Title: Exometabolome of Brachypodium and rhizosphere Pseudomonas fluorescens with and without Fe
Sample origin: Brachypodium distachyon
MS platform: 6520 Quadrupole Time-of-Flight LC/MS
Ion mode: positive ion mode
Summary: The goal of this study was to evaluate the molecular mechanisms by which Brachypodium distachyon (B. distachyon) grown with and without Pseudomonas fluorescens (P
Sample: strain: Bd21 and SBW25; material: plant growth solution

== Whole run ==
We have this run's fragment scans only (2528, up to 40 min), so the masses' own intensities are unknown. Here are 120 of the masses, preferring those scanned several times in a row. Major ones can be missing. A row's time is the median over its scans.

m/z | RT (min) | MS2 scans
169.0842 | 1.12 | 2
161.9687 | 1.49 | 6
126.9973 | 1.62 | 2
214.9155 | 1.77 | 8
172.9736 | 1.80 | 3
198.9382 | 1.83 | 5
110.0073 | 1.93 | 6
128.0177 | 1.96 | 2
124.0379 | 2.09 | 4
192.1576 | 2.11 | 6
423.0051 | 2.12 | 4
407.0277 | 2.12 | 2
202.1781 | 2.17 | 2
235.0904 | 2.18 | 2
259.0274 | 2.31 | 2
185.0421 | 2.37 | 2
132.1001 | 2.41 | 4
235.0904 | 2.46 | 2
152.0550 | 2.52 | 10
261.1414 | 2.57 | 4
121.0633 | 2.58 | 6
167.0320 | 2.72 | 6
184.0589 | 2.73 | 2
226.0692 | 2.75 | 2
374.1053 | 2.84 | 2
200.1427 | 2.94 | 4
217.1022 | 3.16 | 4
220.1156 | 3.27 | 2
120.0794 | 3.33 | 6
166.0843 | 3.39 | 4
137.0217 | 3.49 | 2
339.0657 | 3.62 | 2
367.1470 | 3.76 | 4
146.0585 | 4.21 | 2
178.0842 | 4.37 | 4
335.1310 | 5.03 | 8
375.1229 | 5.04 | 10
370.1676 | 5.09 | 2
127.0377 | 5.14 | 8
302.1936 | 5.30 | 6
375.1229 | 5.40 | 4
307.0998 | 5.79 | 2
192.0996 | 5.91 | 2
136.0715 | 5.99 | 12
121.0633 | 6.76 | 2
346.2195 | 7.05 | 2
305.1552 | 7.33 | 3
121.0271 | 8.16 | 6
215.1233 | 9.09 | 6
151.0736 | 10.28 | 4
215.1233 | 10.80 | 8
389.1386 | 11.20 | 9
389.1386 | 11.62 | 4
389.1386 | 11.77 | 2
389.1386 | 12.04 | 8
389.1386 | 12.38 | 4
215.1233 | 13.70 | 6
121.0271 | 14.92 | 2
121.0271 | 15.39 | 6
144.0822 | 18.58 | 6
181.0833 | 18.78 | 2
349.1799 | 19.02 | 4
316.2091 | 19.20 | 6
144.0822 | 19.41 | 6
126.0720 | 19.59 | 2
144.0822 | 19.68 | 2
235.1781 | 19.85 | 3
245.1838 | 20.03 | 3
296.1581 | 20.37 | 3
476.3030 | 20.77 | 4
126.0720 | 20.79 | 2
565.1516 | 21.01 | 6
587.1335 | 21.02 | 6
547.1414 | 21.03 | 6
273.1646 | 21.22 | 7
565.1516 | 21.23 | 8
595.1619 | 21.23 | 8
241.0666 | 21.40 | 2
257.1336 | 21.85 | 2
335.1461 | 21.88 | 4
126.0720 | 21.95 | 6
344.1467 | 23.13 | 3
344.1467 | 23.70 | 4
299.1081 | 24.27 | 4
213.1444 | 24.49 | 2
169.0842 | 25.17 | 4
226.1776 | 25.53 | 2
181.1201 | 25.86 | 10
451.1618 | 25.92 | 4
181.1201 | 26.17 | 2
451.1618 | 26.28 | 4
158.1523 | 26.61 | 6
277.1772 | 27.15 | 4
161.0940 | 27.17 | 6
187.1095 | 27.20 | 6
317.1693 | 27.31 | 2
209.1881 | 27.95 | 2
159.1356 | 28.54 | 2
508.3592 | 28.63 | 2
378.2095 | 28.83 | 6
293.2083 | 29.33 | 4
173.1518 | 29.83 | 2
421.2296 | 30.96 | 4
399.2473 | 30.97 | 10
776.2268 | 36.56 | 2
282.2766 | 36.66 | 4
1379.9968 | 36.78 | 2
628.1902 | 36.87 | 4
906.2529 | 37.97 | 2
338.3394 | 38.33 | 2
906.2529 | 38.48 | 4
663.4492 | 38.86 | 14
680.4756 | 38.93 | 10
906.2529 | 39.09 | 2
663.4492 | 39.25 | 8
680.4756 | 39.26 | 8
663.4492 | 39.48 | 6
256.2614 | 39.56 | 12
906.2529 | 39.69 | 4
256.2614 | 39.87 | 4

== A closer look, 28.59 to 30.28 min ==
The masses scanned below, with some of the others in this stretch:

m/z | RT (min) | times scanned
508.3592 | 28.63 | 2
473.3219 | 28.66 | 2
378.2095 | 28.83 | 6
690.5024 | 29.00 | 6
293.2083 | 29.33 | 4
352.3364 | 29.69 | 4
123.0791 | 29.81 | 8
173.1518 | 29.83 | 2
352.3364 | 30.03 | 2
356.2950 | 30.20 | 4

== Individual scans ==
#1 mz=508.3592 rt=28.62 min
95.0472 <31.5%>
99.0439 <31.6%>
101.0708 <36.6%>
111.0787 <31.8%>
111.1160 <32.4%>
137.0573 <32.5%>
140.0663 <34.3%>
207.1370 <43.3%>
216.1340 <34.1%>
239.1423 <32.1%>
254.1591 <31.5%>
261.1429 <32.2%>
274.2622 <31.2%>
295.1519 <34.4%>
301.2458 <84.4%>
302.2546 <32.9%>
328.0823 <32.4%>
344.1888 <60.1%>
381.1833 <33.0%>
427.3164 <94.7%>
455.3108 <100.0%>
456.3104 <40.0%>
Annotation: Ion formula probably C29H50NO6+.

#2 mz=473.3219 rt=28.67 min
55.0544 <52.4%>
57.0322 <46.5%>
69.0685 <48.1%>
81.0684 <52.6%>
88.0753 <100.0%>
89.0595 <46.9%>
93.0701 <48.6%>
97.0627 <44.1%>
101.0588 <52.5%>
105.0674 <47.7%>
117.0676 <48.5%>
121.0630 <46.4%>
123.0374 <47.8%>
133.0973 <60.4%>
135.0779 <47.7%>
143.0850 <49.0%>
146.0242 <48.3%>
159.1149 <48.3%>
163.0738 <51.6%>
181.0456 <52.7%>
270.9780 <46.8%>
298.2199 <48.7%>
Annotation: Ion formula probably C29H45O5+. This scan alone may not settle the call. Much of the strong signal is not assigned to this ion.

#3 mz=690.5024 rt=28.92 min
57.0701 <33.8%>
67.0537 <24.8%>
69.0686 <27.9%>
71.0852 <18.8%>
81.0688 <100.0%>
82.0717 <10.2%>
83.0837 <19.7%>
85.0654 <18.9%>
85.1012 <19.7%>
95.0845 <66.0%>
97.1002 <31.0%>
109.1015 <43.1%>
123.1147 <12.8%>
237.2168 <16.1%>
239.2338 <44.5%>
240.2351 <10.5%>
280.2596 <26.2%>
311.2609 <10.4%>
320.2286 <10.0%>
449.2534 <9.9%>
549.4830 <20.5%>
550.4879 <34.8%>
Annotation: C37H73NO8P+; most likely C37H72NO8P as [M+H]+. No structure assigned. (p = 0.97). Likely class: Glycerophospholipids.
Peak formulas, by exact mass:
- m/z 550.4879 C31H69NO4P+
- m/z 549.4830 C35H65O4+
- m/z 280.2596 C18H34NO+
- m/z 239.2338 C16H31O+
- m/z 97.1002 C7H13+
- m/z 95.0845 C7H11+
- m/z 85.1012 C6H13+
- m/z 81.0688 C6H9+
- m/z 71.0852 C5H11+
- m/z 69.0686 C5H9+
- m/z 67.0537 C5H7+
- m/z 57.0701 C4H9+

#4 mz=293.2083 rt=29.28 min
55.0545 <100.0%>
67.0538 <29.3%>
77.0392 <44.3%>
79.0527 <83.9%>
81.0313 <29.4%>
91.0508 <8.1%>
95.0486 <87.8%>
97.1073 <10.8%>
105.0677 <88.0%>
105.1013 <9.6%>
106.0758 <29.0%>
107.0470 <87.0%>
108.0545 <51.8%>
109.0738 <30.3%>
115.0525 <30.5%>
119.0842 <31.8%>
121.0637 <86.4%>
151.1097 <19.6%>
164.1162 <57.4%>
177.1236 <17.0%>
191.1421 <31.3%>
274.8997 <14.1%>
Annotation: Ion formula probably C18H29O3+. (p = 0.80).
Peak formulas, by exact mass:
- m/z 191.1421 C13H19O+
- m/z 151.1097 C10H15O+
- m/z 121.0637 C8H9O+
- m/z 119.0842 C9H11+
- m/z 115.0525 C9H7+
- m/z 106.0758 C8H10+•
- m/z 95.0486 C6H7O+
- m/z 79.0527 C6H7+
- m/z 67.0538 C5H7+
- m/z 55.0545 C4H7+

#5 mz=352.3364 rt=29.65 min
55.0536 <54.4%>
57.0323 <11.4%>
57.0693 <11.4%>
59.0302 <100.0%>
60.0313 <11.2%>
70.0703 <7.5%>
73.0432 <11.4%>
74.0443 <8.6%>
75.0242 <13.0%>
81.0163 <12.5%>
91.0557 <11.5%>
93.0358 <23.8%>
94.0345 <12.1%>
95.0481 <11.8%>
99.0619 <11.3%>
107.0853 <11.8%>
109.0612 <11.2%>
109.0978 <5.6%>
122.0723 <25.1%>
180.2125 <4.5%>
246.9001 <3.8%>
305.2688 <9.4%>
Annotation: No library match. Formula: undetermined. Fragments with one fitting formula: 107.0853 C8H11+, 57.0693 C4H9+, 57.0323 C3H5O+, 55.0536 C4H7+.

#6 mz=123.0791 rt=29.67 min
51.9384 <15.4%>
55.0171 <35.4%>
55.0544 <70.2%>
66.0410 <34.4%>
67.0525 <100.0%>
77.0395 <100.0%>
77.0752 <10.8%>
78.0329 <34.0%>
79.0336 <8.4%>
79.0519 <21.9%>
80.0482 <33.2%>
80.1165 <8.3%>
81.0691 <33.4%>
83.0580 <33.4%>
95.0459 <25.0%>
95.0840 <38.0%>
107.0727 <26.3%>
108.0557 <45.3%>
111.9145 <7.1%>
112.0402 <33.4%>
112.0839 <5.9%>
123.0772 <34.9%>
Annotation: The ion is C8H11O+.

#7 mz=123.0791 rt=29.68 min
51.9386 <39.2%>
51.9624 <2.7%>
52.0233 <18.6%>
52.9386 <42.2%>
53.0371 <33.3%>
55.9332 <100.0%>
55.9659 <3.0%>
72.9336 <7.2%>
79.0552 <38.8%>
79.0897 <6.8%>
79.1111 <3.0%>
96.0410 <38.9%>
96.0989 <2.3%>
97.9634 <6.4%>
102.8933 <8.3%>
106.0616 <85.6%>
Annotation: Ion formula probably C8H11O+. This scan alone may not settle the call. Much of the strong signal is not assigned to this ion.

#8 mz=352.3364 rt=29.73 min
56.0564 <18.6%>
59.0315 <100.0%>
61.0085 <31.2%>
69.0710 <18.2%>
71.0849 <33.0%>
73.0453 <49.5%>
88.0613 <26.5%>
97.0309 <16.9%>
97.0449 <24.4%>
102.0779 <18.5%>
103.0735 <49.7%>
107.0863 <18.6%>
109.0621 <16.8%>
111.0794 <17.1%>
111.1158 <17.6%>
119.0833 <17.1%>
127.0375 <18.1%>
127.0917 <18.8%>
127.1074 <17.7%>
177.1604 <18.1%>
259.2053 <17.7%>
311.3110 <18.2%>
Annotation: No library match. Formula: undetermined. Fragments with one fitting formula: 111.1158 C8H15+, 71.0849 C5H11+.

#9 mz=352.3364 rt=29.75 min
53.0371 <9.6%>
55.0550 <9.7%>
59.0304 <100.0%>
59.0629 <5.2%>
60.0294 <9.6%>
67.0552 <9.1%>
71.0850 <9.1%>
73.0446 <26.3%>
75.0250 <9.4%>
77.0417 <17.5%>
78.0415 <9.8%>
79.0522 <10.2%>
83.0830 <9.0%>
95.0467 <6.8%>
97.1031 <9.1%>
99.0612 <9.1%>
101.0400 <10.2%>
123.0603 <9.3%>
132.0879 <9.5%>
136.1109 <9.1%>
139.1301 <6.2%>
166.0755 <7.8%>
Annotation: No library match. Formula: undetermined. Fragments with one fitting formula: 136.1109 C9H14N+, 71.0850 C5H11+.

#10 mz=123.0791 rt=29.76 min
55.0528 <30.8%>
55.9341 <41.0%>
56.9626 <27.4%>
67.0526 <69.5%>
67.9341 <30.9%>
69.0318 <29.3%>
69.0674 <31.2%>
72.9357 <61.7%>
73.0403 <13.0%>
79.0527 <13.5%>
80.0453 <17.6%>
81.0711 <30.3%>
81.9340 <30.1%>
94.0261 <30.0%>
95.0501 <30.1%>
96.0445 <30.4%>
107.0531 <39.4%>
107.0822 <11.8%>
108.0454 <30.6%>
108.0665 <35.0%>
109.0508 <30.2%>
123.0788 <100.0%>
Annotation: Ion formula probably C8H11O+. Much of the strong signal is not assigned to this ion.

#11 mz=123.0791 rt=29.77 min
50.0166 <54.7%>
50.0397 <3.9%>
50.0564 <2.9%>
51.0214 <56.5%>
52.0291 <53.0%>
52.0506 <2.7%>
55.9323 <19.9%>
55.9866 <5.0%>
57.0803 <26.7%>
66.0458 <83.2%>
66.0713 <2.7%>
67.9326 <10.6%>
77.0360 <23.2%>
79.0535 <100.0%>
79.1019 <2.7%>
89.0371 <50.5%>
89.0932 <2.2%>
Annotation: C8H11O+; most likely C8H10O as [M+H]+. No structure assigned. (p = 0.82).
Peak formulas, by exact mass:
- m/z 89.0371 C7H5+
- m/z 79.0535 C6H7+ (loss of C2H4O)
- m/z 51.0214 C4H3+ (loss of C4H8O)
Candidates for C8H10O [M+H]+, with the chance of each:
- 3,4-Xylenol, Cc1ccc(O)cc1C (17%)
- 2-ethynyl-5-oxaspiro[2.4]heptane, C#CC1CC12CCOC2 (4%)
- something else (79%)

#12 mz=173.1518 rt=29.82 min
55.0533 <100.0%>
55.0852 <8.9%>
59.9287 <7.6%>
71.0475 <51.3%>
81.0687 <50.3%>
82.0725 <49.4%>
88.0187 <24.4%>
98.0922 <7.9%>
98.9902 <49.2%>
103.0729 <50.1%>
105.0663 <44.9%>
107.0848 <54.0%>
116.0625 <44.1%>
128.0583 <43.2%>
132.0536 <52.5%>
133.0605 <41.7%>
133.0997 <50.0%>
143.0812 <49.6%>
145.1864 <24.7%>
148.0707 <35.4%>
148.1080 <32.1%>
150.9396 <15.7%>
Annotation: C10H21O2+; most likely C10H20O2 as [M+H]+. No structure assigned. Much of the strong signal is not assigned to this ion.

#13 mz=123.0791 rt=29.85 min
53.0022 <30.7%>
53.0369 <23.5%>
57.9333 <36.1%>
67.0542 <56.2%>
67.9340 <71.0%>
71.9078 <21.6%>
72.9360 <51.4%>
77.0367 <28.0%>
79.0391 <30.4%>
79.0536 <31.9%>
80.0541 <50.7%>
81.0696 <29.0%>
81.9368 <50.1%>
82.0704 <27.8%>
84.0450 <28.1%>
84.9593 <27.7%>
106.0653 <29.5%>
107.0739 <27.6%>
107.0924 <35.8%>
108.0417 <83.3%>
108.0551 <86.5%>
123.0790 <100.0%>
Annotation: Ion formula probably C8H11O+. Much of the strong signal is not assigned to this ion.

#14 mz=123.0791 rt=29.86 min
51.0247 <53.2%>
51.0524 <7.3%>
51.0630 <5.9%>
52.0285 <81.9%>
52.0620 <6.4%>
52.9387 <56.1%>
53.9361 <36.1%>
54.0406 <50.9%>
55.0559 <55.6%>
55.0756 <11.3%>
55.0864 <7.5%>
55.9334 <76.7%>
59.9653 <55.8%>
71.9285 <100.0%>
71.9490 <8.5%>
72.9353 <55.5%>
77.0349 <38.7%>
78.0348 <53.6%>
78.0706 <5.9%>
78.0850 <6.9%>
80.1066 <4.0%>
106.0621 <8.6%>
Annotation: Ion formula probably C8H11O+. This scan alone may not settle the call. Much of the strong signal is not assigned to this ion.

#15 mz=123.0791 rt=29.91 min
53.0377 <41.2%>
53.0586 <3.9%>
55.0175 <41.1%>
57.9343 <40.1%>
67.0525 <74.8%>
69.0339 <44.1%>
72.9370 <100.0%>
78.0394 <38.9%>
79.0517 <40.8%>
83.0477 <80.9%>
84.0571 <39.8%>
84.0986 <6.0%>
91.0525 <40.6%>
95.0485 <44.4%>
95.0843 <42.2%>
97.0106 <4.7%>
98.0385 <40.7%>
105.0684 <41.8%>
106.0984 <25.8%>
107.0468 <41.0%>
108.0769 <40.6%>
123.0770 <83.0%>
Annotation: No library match. Formula: undetermined. Neutral losses: H2O to 105.0684, CO to 95.0843, C2H4 to 95.0485, C5H8 to 55.0175. Fragments with one fitting formula: 105.0684 C8H9+, 95.0843 C7H11+, 69.0339 C4H5O+, 55.0175 C3H3O+, 53.0377 C4H5+.

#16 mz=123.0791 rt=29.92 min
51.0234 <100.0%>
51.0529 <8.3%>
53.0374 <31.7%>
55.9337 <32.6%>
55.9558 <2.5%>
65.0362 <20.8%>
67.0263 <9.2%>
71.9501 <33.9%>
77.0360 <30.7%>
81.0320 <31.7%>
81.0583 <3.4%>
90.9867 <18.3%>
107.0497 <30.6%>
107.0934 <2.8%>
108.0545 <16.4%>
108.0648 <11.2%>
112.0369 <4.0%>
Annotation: C8H11O+; most likely C8H10O as [M+H]+. No structure assigned.

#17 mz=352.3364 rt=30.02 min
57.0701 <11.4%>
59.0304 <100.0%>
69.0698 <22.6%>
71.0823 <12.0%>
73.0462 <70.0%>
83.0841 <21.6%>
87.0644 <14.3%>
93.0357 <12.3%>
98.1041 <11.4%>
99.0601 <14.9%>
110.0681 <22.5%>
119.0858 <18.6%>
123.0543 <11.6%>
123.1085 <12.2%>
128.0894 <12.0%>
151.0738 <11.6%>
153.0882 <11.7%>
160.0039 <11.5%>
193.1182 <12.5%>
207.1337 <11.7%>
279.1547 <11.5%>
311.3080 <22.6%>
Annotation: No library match. Formula: undetermined. Fragments with one fitting formula: 83.0841 C6H11+, 69.0698 C5H9+, 57.0701 C4H9+.

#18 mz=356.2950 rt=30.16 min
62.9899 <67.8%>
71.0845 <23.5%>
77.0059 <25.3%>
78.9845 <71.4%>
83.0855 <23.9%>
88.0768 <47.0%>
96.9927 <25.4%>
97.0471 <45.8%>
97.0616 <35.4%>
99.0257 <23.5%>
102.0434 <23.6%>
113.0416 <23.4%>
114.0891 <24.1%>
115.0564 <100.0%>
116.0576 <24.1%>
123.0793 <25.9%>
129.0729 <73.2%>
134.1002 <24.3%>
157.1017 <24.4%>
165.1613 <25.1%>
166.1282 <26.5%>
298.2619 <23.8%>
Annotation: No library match. Formula: undetermined. Fragments with one fitting formula: 83.0855 C6H11+, 71.0845 C5H11+.

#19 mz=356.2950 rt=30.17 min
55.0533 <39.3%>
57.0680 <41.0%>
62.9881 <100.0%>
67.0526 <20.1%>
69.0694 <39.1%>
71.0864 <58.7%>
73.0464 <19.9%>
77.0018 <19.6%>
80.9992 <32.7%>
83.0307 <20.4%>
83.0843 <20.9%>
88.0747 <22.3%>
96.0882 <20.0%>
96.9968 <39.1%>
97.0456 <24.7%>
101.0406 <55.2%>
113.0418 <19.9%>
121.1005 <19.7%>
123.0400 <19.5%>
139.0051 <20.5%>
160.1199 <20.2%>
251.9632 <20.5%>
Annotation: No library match. Formula: undetermined. Fragments with one fitting formula: 121.1005 C9H13+, 88.0747 C4H10NO+, 83.0843 C6H11+, 69.0694 C5H9+, 55.0533 C4H7+.

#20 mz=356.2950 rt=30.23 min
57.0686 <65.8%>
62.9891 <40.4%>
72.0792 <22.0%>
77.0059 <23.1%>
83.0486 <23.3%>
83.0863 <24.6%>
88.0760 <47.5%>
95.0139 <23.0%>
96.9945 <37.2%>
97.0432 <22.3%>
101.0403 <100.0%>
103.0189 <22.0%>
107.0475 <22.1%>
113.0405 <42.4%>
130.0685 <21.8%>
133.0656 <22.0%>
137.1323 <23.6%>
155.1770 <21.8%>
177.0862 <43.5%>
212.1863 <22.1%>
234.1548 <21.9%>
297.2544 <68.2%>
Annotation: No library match. Formula: undetermined. Fragments with one fitting formula: 137.1323 C10H17+, 88.0760 C4H10NO+, 72.0792 C4H10N+, 57.0686 C4H9+.

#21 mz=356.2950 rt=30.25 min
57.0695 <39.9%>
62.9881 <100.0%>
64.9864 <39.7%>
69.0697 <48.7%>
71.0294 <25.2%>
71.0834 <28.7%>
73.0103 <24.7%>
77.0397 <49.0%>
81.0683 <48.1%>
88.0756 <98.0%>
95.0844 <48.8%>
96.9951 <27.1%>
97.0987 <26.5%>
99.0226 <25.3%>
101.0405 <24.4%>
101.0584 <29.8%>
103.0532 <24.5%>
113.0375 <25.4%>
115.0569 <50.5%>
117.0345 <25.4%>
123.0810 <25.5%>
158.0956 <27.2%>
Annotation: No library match. Formula: undetermined. Fragments with one fitting formula: 158.0956 C11H12N+, 113.0375 C9H5+, 103.0532 C8H7+, 95.0844 C7H11+, 88.0756 C4H10NO+, 69.0697 C5H9+, 57.0695 C4H9+.

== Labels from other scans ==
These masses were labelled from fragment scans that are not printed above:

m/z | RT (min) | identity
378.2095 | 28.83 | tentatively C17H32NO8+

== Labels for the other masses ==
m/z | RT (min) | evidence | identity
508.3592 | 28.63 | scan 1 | tentatively C29H50NO6+
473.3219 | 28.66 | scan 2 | tentatively C29H45O5+ (the spectrum may be mixed)
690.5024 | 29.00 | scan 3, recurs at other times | probably C37H72NO8P [M+H]+ (perhaps background, or a peak's tail)
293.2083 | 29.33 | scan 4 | tentatively C18H29O3+
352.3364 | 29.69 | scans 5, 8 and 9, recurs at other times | not assigned (perhaps background, or a peak's tail)
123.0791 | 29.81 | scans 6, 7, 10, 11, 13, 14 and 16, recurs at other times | probably C8H10O [M+H]+ (perhaps background, or a peak's tail)
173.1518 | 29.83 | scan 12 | probably C10H20O2 [M+H]+ (the spectrum may be mixed)
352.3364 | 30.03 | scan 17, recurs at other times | not assigned (perhaps background, or a peak's tail)
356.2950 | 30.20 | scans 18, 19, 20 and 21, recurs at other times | not assigned (perhaps background, or a peak's tail)